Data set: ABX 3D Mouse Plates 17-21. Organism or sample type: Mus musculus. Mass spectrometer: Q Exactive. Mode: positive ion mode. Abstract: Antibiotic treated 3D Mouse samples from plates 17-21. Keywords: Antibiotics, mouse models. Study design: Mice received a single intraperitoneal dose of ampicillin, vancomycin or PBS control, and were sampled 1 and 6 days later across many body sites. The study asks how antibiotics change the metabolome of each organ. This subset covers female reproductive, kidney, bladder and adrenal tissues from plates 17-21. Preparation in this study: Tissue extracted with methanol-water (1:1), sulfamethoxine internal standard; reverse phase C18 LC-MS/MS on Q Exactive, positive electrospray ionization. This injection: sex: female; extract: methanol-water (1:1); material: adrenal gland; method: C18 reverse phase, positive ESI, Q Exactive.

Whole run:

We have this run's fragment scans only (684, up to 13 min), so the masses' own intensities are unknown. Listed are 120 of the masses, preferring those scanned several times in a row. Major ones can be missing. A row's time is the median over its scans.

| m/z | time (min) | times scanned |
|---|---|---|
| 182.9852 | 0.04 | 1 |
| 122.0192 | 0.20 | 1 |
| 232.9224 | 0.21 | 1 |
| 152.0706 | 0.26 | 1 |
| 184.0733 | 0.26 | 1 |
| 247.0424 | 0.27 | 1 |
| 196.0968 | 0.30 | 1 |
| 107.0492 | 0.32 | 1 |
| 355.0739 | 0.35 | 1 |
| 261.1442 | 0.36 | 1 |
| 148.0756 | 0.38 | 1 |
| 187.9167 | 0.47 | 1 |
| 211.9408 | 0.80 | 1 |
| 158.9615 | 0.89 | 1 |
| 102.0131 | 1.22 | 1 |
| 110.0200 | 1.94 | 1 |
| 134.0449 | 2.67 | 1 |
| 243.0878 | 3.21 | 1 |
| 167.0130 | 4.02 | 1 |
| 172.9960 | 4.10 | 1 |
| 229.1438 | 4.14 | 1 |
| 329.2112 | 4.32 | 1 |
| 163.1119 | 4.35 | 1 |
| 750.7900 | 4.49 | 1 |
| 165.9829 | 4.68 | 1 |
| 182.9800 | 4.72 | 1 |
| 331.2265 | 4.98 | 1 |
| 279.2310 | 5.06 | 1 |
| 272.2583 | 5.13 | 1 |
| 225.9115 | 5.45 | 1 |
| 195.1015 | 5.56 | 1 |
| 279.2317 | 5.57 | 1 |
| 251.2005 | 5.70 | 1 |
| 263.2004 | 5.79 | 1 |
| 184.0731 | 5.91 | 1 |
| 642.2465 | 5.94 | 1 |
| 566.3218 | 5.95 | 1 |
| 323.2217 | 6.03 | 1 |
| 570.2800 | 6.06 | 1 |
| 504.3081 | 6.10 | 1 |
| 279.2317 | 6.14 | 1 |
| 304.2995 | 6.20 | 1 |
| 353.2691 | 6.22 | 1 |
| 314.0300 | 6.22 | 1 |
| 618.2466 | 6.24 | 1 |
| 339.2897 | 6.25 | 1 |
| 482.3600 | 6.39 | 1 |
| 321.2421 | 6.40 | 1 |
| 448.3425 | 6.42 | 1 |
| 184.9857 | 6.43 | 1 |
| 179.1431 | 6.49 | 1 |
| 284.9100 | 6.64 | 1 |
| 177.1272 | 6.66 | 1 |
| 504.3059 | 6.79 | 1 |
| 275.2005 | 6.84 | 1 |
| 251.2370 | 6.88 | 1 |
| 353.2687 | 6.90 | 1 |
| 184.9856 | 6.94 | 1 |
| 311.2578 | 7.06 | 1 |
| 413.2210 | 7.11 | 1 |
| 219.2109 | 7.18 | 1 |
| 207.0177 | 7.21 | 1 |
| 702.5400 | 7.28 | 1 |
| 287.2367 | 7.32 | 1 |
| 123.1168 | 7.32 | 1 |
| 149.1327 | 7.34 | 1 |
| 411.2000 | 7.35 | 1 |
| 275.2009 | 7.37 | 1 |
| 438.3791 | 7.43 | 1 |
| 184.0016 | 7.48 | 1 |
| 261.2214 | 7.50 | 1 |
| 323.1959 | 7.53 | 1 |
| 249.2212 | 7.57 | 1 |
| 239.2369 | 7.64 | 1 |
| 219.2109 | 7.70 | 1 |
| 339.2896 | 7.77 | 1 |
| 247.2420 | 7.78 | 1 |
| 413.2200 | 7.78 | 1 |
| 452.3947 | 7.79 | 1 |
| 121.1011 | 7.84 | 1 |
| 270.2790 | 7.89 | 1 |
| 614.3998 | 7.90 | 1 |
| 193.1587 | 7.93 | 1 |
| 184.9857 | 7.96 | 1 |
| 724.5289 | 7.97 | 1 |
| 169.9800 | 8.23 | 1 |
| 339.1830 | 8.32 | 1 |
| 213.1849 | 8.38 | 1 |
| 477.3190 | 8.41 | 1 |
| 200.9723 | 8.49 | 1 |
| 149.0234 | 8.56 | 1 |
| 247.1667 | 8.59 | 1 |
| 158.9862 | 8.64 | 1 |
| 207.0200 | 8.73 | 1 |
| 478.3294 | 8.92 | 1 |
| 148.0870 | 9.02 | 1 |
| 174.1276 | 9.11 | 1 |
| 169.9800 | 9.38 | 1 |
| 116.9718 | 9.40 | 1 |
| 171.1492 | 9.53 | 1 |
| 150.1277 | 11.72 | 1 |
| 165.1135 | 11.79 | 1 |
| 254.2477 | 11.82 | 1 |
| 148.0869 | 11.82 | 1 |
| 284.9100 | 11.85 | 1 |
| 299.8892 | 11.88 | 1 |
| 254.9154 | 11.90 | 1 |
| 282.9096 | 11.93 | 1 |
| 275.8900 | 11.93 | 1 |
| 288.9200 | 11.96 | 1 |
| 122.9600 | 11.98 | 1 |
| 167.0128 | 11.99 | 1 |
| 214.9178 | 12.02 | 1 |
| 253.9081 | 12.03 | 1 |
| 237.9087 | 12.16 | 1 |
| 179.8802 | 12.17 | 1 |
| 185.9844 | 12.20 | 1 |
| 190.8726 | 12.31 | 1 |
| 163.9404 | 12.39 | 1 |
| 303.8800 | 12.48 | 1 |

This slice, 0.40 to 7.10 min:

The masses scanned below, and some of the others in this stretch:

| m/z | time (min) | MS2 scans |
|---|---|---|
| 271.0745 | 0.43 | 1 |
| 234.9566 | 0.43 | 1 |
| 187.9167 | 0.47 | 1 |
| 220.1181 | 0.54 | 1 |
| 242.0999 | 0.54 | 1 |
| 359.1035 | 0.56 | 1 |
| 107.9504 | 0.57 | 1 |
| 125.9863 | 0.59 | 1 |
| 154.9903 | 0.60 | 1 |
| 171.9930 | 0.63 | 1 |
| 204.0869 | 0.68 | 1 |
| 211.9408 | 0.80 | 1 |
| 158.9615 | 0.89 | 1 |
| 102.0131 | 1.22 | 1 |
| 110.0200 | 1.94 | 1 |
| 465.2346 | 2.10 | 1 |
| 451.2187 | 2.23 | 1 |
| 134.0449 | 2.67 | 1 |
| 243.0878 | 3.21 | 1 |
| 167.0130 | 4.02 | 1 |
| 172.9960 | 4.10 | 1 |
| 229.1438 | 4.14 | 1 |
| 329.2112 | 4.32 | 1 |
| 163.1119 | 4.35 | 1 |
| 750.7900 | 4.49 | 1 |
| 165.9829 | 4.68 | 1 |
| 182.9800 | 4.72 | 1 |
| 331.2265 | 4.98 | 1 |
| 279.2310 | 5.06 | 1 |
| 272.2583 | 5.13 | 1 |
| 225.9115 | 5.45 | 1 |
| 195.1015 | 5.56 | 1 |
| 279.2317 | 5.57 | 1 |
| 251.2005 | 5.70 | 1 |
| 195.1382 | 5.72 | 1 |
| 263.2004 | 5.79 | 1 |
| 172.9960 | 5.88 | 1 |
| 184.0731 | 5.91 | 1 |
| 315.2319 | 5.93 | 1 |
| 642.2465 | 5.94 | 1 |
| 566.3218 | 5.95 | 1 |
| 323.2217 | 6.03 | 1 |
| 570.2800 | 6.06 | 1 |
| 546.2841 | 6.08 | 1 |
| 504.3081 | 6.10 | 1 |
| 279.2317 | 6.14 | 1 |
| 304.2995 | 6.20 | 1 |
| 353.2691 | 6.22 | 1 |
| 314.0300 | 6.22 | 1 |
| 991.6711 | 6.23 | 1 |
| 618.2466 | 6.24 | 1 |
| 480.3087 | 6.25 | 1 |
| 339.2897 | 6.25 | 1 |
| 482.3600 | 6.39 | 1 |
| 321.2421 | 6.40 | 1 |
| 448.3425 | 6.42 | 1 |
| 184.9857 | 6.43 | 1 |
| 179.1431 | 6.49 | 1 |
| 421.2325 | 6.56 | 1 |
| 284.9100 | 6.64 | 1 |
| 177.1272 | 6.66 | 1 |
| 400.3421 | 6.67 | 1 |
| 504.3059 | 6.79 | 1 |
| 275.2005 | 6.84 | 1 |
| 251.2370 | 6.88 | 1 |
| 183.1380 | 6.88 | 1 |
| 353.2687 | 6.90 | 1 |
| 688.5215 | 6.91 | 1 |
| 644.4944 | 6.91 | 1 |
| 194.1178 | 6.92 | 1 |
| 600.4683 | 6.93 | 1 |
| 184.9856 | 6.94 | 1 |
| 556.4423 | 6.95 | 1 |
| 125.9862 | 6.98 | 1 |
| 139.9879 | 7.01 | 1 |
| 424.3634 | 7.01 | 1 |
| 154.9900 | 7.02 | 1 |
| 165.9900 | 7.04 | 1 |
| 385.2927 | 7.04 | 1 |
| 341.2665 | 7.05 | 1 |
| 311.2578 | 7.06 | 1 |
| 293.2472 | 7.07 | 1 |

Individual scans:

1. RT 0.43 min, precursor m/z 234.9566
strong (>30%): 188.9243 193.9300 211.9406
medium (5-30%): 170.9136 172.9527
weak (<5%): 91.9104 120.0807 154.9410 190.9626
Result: Likely inorganic or metal-containing ion. Estimated probability 0.80.

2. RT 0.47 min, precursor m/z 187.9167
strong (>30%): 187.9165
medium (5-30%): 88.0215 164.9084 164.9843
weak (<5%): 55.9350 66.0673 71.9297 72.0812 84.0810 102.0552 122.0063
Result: Likely inorganic or metal-containing ion. This scan alone may not settle the call. Estimated probability 0.78.

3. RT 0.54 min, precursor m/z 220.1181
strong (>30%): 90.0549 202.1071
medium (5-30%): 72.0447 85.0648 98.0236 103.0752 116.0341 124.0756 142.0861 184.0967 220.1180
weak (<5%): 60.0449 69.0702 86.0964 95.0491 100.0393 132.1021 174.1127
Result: [M+H]+, C9H17NO5, CC(C)(CO)C(O)C(=O)NCCC(=O)O, pantothenic acid [level 2]. Class: Organic oxygen compounds / Organooxygen compounds.

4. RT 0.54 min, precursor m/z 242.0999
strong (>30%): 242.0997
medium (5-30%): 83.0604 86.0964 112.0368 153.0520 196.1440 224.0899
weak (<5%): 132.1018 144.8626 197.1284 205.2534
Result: Elutes with scan 3, and together they fit one molecule, C9H17NO5, as [M+H]+ there and [M+Na]+ here. Losses from the precursor: H2O to 224.0899. [M+Na]+ of C9H17NO5, probably pantothenic acid, CC(C)(CO)C(O)C(=O)NCCC(=O)O. Estimated probability 0.88. Likely class: Organooxygen compounds.
Ranked candidates for C9H17NO5 [M+Na]+:
- 0.88 pantothenic acid, CC(C)(CO)C(O)C(=O)NCCC(=O)O
- 0.12 not listed

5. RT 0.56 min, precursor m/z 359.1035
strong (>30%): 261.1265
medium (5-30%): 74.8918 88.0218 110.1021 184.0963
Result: Losses from the precursor: H3PO4 to 261.1265. Fragments: 261.1265 C11H21N2O3S+, 184.0963 C9H14NO3+, 88.0218 C3H6NS+. [M+H]+ of C11H23N2O7PS, probably Phosphopantetheine, CC(C)(COP(=O)(O)O)C(O)C(=O)NCCC(=O)NCCS. Estimated probability 0.73. Likely class: Organic phosphoric acids and derivatives.
Ranked candidates for C11H23N2O7PS [M+H]+:
- 0.73 Phosphopantetheine, CC(C)(COP(=O)(O)O)C(O)C(=O)NCCC(=O)NCCS
- 0.27 not listed

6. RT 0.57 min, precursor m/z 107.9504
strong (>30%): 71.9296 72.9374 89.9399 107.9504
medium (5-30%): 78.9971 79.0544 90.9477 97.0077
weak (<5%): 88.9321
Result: Likely inorganic or metal-containing ion. Estimated probability 0.80.

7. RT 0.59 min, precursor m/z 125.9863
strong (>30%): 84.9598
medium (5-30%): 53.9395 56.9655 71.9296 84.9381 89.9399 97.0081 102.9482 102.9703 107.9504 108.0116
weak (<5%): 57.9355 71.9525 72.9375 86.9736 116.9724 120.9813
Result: Likely inorganic or metal-containing ion. Estimated probability 0.80.

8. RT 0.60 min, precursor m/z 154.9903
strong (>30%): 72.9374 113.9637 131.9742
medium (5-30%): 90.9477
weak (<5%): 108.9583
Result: Likely inorganic or metal-containing ion. Estimated probability 0.80.

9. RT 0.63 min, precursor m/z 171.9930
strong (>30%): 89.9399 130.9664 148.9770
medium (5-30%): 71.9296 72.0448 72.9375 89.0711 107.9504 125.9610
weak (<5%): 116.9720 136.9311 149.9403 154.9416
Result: Likely inorganic or metal-containing ion. Estimated probability 0.80.

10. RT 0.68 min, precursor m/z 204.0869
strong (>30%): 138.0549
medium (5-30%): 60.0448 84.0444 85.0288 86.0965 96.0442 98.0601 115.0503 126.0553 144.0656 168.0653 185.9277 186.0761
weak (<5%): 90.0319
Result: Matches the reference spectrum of N-acetylglucosamine. Formula C8H15NO6, ion [M+H-H2O]+, structure C(O)C1OC(O)C(N=C(C)O)C(O)C1O. The spectrum does not separate it from N-Acetyl-D-Mannosamine (CC(O)=NC(C=O)C(O)C(O)C(O)CO). (Organooxygen compounds)

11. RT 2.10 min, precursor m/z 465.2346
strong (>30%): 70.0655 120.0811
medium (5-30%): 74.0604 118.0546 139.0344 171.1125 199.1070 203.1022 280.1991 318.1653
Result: C22H33N4O7+; most likely C22H32N4O7 as [M+H]+. No structure assigned. Estimated probability 0.95. Likely class: Polypeptides.
Ranked candidates for C22H32N4O7 [M+H]+:
- 0.21 CC(O)C(NC(=O)C(NC(=O)C1CCCN1C(=O)C(N)Cc1ccccc1)C(C)O)C(=O)O (in silico)
- 0.79 not listed

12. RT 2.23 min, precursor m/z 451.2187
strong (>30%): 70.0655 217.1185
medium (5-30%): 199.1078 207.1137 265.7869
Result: Peaks explained: 217.1185 C9H17N2O4+, 70.0655 C4H8N+. C21H31N4O7+; most likely C21H30N4O7 as [M+H]+. No structure assigned. Estimated probability 0.99. Likely class: Polypeptides.
Ranked candidates for C21H30N4O7 [M+H]+:
- 0.22 CC(O)C(NC(=O)C1CCCN1C(=O)C(Cc1ccccc1)NC(=O)C(N)CO)C(=O)O (in silico)
- 0.78 not listed

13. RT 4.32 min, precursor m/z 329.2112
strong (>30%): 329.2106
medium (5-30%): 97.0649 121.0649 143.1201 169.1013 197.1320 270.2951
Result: Composition C21H29O3+; not identified further. Estimated probability 0.95.
Ranked candidates for C21H28O3 [M+H]+:
- 0.12 CC=C1C(=O)CC2C3C(O)CC4=CC(=O)CCC4(C)C3CCC12C
- 0.10 11beta,12beta-Epoxypregn-4-ene-3,20-dione, CC(=O)C1CCC2C3CCC4=CC(=O)CCC4(C)C3C3OC3C12C
- 0.10 CC12CC(O)C3C(CCC4=CC(=O)CCC43C)C1CCC2=CC=O
- 0.10 CC(=O)C12OC1CC1C3CCC4=CC(=O)CCC4(C)C3CCC12C
- 0.07 CC=C1C(=O)CC2C3CCC4=CC(=O)CCC4(C)C3C(O)CC12C
- 0.51 not listed

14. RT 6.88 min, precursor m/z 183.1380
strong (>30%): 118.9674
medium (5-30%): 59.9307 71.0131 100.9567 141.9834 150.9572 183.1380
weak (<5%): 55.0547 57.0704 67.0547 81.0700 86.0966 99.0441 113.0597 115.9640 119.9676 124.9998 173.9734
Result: Peaks explained: 113.0597 C6H9O2+, 71.0131 C3H3O2+. Tentative composition C11H19O2+. Some main peaks are unassigned, so the spectrum may be mixed.

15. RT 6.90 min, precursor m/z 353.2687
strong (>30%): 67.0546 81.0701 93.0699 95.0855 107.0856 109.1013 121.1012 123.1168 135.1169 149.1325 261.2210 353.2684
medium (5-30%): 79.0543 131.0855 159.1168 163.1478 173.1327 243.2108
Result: A weak lead: MG 18:3, C21H36O4, [M+H]+. Estimated probability 0.57.

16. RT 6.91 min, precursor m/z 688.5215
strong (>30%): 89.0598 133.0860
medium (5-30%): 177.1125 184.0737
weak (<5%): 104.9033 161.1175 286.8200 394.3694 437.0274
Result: Fragment formulas: 177.1125 C8H17O4+, 133.0860 C6H13O3+, 89.0598 C4H9O2+. Tentatively CCCCCCCCCCCCOCCOCCOCCOCCOCCOCCOCCOCCOCCOCCOCCO or a related isomer (C34H70O12, [M+NH4]+). Estimated probability 0.59.

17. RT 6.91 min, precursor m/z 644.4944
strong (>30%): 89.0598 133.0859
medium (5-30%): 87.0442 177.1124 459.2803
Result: C32H70NO11+; most likely C32H66O11 as [M+NH4]+. No structure assigned. Estimated probability 0.89. Likely class: Organooxygen compounds.
Ranked candidates for C32H66O11 [M+NH4]+:
- 0.37 CCCCCCCCCCCCOCCOCCOCCOCCOCCOCCOCCOCCOCCOCCO
- 0.06 CC(C)CC(C)CC(CC(C)C)OCCOCCOCCOCCOCCOCCOCCOCCOCCOCCO
- 0.04 CCCCCCCCCCC(C)OCCOCCOCCOCCOCCOCCOCCOCCOCCOCCO (in silico)
- 0.53 not listed

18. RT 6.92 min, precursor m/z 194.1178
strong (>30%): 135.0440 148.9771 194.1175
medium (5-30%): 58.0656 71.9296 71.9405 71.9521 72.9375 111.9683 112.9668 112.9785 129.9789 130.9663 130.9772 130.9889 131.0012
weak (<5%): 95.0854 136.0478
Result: Losses from the precursor: C3H9N to 135.0440. Tentatively (4-carboxyphenyl)methyl-trimethylazanium, C[N+](C)(C)Cc1ccc(C(=O)O)cc1 (C11H16NO2, [M]+).

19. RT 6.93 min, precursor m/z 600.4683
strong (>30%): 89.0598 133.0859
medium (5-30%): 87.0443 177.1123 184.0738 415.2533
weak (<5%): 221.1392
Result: Assigned product ions: 177.1123 C8H17O4+, 133.0859 C6H13O3+, 89.0598 C4H9O2+. Likely Polidocanol, CCCCCCCCCCCCOCCOCCOCCOCCOCCOCCOCCOCCOCCO or a close isomer (C30H62O10, [M+NH4]+). Estimated probability 0.86. Likely class: Organooxygen compounds.

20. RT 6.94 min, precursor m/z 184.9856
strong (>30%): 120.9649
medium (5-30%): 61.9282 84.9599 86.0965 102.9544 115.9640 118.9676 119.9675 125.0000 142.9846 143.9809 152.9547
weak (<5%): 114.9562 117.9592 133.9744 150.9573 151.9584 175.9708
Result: Likely inorganic or metal-containing ion. Estimated probability 0.80.

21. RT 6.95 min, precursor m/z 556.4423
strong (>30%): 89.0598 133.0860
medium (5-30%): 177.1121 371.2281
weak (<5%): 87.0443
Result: Fragment formulas: 371.2281 C16H35O9+, 177.1121 C8H17O4+, 133.0860 C6H13O3+, 89.0598 C4H9O2+. Likely Octaethylene glycol monododecyl ether, CCCCCCCCCCCCOCCOCCOCCOCCOCCOCCOCCOCCO or a close isomer (C28H58O9, [M+NH4]+). Estimated probability 0.75. Likely class: Organooxygen compounds.

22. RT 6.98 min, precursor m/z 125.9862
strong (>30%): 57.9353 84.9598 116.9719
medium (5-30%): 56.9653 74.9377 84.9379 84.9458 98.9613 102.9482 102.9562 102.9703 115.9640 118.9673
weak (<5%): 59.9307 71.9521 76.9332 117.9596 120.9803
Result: Likely inorganic or metal-containing ion. Estimated probability 0.80.

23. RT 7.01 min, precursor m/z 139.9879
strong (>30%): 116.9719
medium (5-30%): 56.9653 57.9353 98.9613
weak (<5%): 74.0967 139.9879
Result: Likely inorganic or metal-containing ion. This scan alone may not settle the call. Estimated probability 0.78.

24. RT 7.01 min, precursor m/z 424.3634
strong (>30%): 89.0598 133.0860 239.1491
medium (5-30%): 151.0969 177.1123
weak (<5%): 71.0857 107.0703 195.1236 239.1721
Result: Likely Laureth-5, CCCCCCCCCCCCOCCOCCOCCOCCOCCO or a close isomer (C22H46O6, [M+NH4]+). Estimated probability 0.78. Likely class: Organooxygen compounds.
Ranked candidates for C22H46O6 [M+NH4]+:
- 0.49 Laureth-5, CCCCCCCCCCCCOCCOCCOCCOCCOCCO
- 0.17 CCCCCCCCCCC(C)OCCOCCOCCOCCOCCO
- 0.09 CCCCCCCCCC(CC)OCCOCCOCCOCCOCCO
- 0.04 CCCCCCCC(CCCC)OCCOCCOCCOCCOCCO
- 0.21 not listed

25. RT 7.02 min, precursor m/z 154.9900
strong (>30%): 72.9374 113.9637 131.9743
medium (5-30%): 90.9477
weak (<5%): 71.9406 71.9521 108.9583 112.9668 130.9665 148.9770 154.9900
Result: Likely inorganic or metal-containing ion. Estimated probability 0.80.

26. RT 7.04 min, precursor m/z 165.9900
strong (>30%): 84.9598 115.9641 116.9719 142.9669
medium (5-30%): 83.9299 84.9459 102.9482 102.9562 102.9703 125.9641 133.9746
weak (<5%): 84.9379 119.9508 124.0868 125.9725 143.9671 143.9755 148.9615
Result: Likely inorganic or metal-containing ion. Estimated probability 0.80.

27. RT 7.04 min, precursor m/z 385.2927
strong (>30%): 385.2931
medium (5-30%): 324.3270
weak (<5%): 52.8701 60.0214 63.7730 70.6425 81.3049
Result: Tentative composition C20H42NaO5+. Another ion of the same compound would help confirm this.

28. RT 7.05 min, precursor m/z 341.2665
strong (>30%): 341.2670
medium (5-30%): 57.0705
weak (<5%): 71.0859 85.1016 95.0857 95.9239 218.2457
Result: Tentatively Triethylene Glycol Monododecyl Ether, CCCCCCCCCCCCOCCOCCOCCO or a related isomer (C18H38O4, [M+Na]+). Estimated probability 0.64. Likely class: Organooxygen compounds. Another ion of the same compound would help confirm this.

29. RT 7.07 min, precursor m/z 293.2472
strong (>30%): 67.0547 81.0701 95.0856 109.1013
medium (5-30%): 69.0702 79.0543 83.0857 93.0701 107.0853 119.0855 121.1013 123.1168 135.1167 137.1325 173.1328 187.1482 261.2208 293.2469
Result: A weak lead: FA 18:3 methyl ester, C19H32O2, [M+H]+. Estimated probability 0.59.

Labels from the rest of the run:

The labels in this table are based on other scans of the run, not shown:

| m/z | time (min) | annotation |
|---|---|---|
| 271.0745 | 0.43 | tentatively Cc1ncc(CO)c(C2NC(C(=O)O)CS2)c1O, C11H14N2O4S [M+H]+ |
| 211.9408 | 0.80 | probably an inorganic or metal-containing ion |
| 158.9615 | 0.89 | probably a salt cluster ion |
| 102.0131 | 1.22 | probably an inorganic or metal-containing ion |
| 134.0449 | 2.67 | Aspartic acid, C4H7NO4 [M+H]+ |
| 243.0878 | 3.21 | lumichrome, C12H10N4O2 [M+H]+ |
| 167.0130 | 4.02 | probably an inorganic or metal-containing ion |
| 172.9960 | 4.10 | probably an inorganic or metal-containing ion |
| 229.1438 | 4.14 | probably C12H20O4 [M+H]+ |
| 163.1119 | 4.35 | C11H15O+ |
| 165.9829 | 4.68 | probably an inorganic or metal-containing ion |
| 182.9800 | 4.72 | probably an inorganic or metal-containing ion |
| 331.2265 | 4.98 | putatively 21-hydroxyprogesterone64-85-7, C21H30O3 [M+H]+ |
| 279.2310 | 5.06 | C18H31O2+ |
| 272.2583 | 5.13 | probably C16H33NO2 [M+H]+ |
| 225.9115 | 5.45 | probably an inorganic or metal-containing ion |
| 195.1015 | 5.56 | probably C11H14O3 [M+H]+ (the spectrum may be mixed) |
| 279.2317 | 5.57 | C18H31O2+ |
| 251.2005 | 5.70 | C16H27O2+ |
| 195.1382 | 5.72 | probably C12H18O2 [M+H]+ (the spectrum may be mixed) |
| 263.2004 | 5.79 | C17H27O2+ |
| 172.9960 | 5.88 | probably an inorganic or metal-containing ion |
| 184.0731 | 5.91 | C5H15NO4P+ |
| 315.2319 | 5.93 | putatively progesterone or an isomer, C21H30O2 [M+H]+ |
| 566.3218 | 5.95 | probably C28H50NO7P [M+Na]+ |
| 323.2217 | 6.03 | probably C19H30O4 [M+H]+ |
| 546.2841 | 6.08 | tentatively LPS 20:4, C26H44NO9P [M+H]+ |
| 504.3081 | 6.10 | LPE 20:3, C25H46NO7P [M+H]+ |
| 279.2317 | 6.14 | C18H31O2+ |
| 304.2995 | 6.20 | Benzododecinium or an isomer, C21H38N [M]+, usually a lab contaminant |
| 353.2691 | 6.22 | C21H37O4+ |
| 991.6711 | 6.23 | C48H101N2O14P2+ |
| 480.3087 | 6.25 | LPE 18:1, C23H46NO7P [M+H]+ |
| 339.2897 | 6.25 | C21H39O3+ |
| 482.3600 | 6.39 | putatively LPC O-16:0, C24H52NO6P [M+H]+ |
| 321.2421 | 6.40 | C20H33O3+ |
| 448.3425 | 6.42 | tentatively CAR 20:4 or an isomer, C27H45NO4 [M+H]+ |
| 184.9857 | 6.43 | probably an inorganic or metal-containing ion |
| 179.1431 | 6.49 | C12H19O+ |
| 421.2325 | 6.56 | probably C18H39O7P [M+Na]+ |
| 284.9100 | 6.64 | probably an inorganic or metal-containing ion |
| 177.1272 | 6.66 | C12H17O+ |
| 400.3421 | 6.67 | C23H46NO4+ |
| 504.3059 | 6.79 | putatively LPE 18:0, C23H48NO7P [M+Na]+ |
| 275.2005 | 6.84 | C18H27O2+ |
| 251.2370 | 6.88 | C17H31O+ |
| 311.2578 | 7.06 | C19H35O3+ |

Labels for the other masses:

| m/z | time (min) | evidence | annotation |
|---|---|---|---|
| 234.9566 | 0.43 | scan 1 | probably an inorganic or metal-containing ion |
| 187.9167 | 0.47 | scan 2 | probably an inorganic or metal-containing ion |
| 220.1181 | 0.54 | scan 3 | putatively pantothenic acid, C9H17NO5 [M+H]+ |
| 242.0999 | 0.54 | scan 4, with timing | probably [M+Na]+ of the molecule that gives 220.1181 (putatively pantothenic acid) |
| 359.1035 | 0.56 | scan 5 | likely Phosphopantetheine, C11H23N2O7PS [M+H]+ |
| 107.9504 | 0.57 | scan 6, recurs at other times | probably an inorganic or metal-containing ion (perhaps background, or a peak's tail) |
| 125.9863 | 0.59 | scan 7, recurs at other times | probably an inorganic or metal-containing ion (perhaps background, or a peak's tail) |
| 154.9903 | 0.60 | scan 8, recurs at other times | probably an inorganic or metal-containing ion (perhaps background, or a peak's tail) |
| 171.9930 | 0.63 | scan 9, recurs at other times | probably an inorganic or metal-containing ion (perhaps background, or a peak's tail) |
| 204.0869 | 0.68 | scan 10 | putatively N-acetylglucosamine or an isomer, C8H15NO6 [M+H-H2O]+ |
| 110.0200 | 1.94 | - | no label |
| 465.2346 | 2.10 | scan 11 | probably C22H32N4O7 [M+H]+ |
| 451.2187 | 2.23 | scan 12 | probably C21H30N4O7 [M+H]+ |
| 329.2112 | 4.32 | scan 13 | C21H29O3+ |
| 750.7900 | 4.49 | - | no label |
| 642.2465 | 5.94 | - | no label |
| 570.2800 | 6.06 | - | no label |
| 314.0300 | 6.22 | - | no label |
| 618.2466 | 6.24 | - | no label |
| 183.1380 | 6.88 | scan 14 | tentatively C11H19O2+ (the spectrum may be mixed) |
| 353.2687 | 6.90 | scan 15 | tentatively MG 18:3, C21H36O4 [M+H]+ |
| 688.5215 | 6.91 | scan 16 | tentatively CCCCCCCCCCCCOCCOCCOCCOCCOCCOCCOCCOCCOCCOCCOCCO or an isomer, C34H70O12 [M+NH4]+, usually a lab contaminant |
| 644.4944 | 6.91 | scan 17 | probably C32H66O11 [M+NH4]+, in a PEG-type series, so probably a contaminant |
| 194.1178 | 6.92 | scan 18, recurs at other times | tentatively (4-carboxyphenyl)methyl-trimethylazanium, C11H16NO2 [M]+, usually a lab contaminant (perhaps background, or a peak's tail) |
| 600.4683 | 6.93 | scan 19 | likely Polidocanol or an isomer, C30H62O10 [M+NH4]+, usually a lab contaminant |
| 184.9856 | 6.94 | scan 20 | probably an inorganic or metal-containing ion |
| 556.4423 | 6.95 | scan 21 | likely Octaethylene glycol monododecyl ether or an isomer, C28H58O9 [M+NH4]+, usually a lab contaminant |
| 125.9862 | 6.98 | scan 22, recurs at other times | probably an inorganic or metal-containing ion (perhaps background, or a peak's tail) |
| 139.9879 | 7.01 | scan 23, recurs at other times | probably an inorganic or metal-containing ion (perhaps background, or a peak's tail) |
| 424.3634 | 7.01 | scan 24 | likely Laureth-5 or an isomer, C22H46O6 [M+NH4]+, usually a lab contaminant |
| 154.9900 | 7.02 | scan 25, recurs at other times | probably an inorganic or metal-containing ion (perhaps background, or a peak's tail) |
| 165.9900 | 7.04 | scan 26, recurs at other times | probably an inorganic or metal-containing ion (perhaps background, or a peak's tail) |
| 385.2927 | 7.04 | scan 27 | tentatively C20H42NaO5+ |
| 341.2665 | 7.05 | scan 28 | tentatively Triethylene Glycol Monododecyl Ether or an isomer, C18H38O4 [M+Na]+, usually a lab contaminant |
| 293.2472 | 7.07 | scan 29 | tentatively FA 18:3 methyl ester, C19H32O2 [M+H]+ |

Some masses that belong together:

- At 0.54 min, 2 masses probably come from one molecule, putatively pantothenic acid (C9H17NO5): 220.1181 [M+H]+ and 242.0999 [M+Na]+.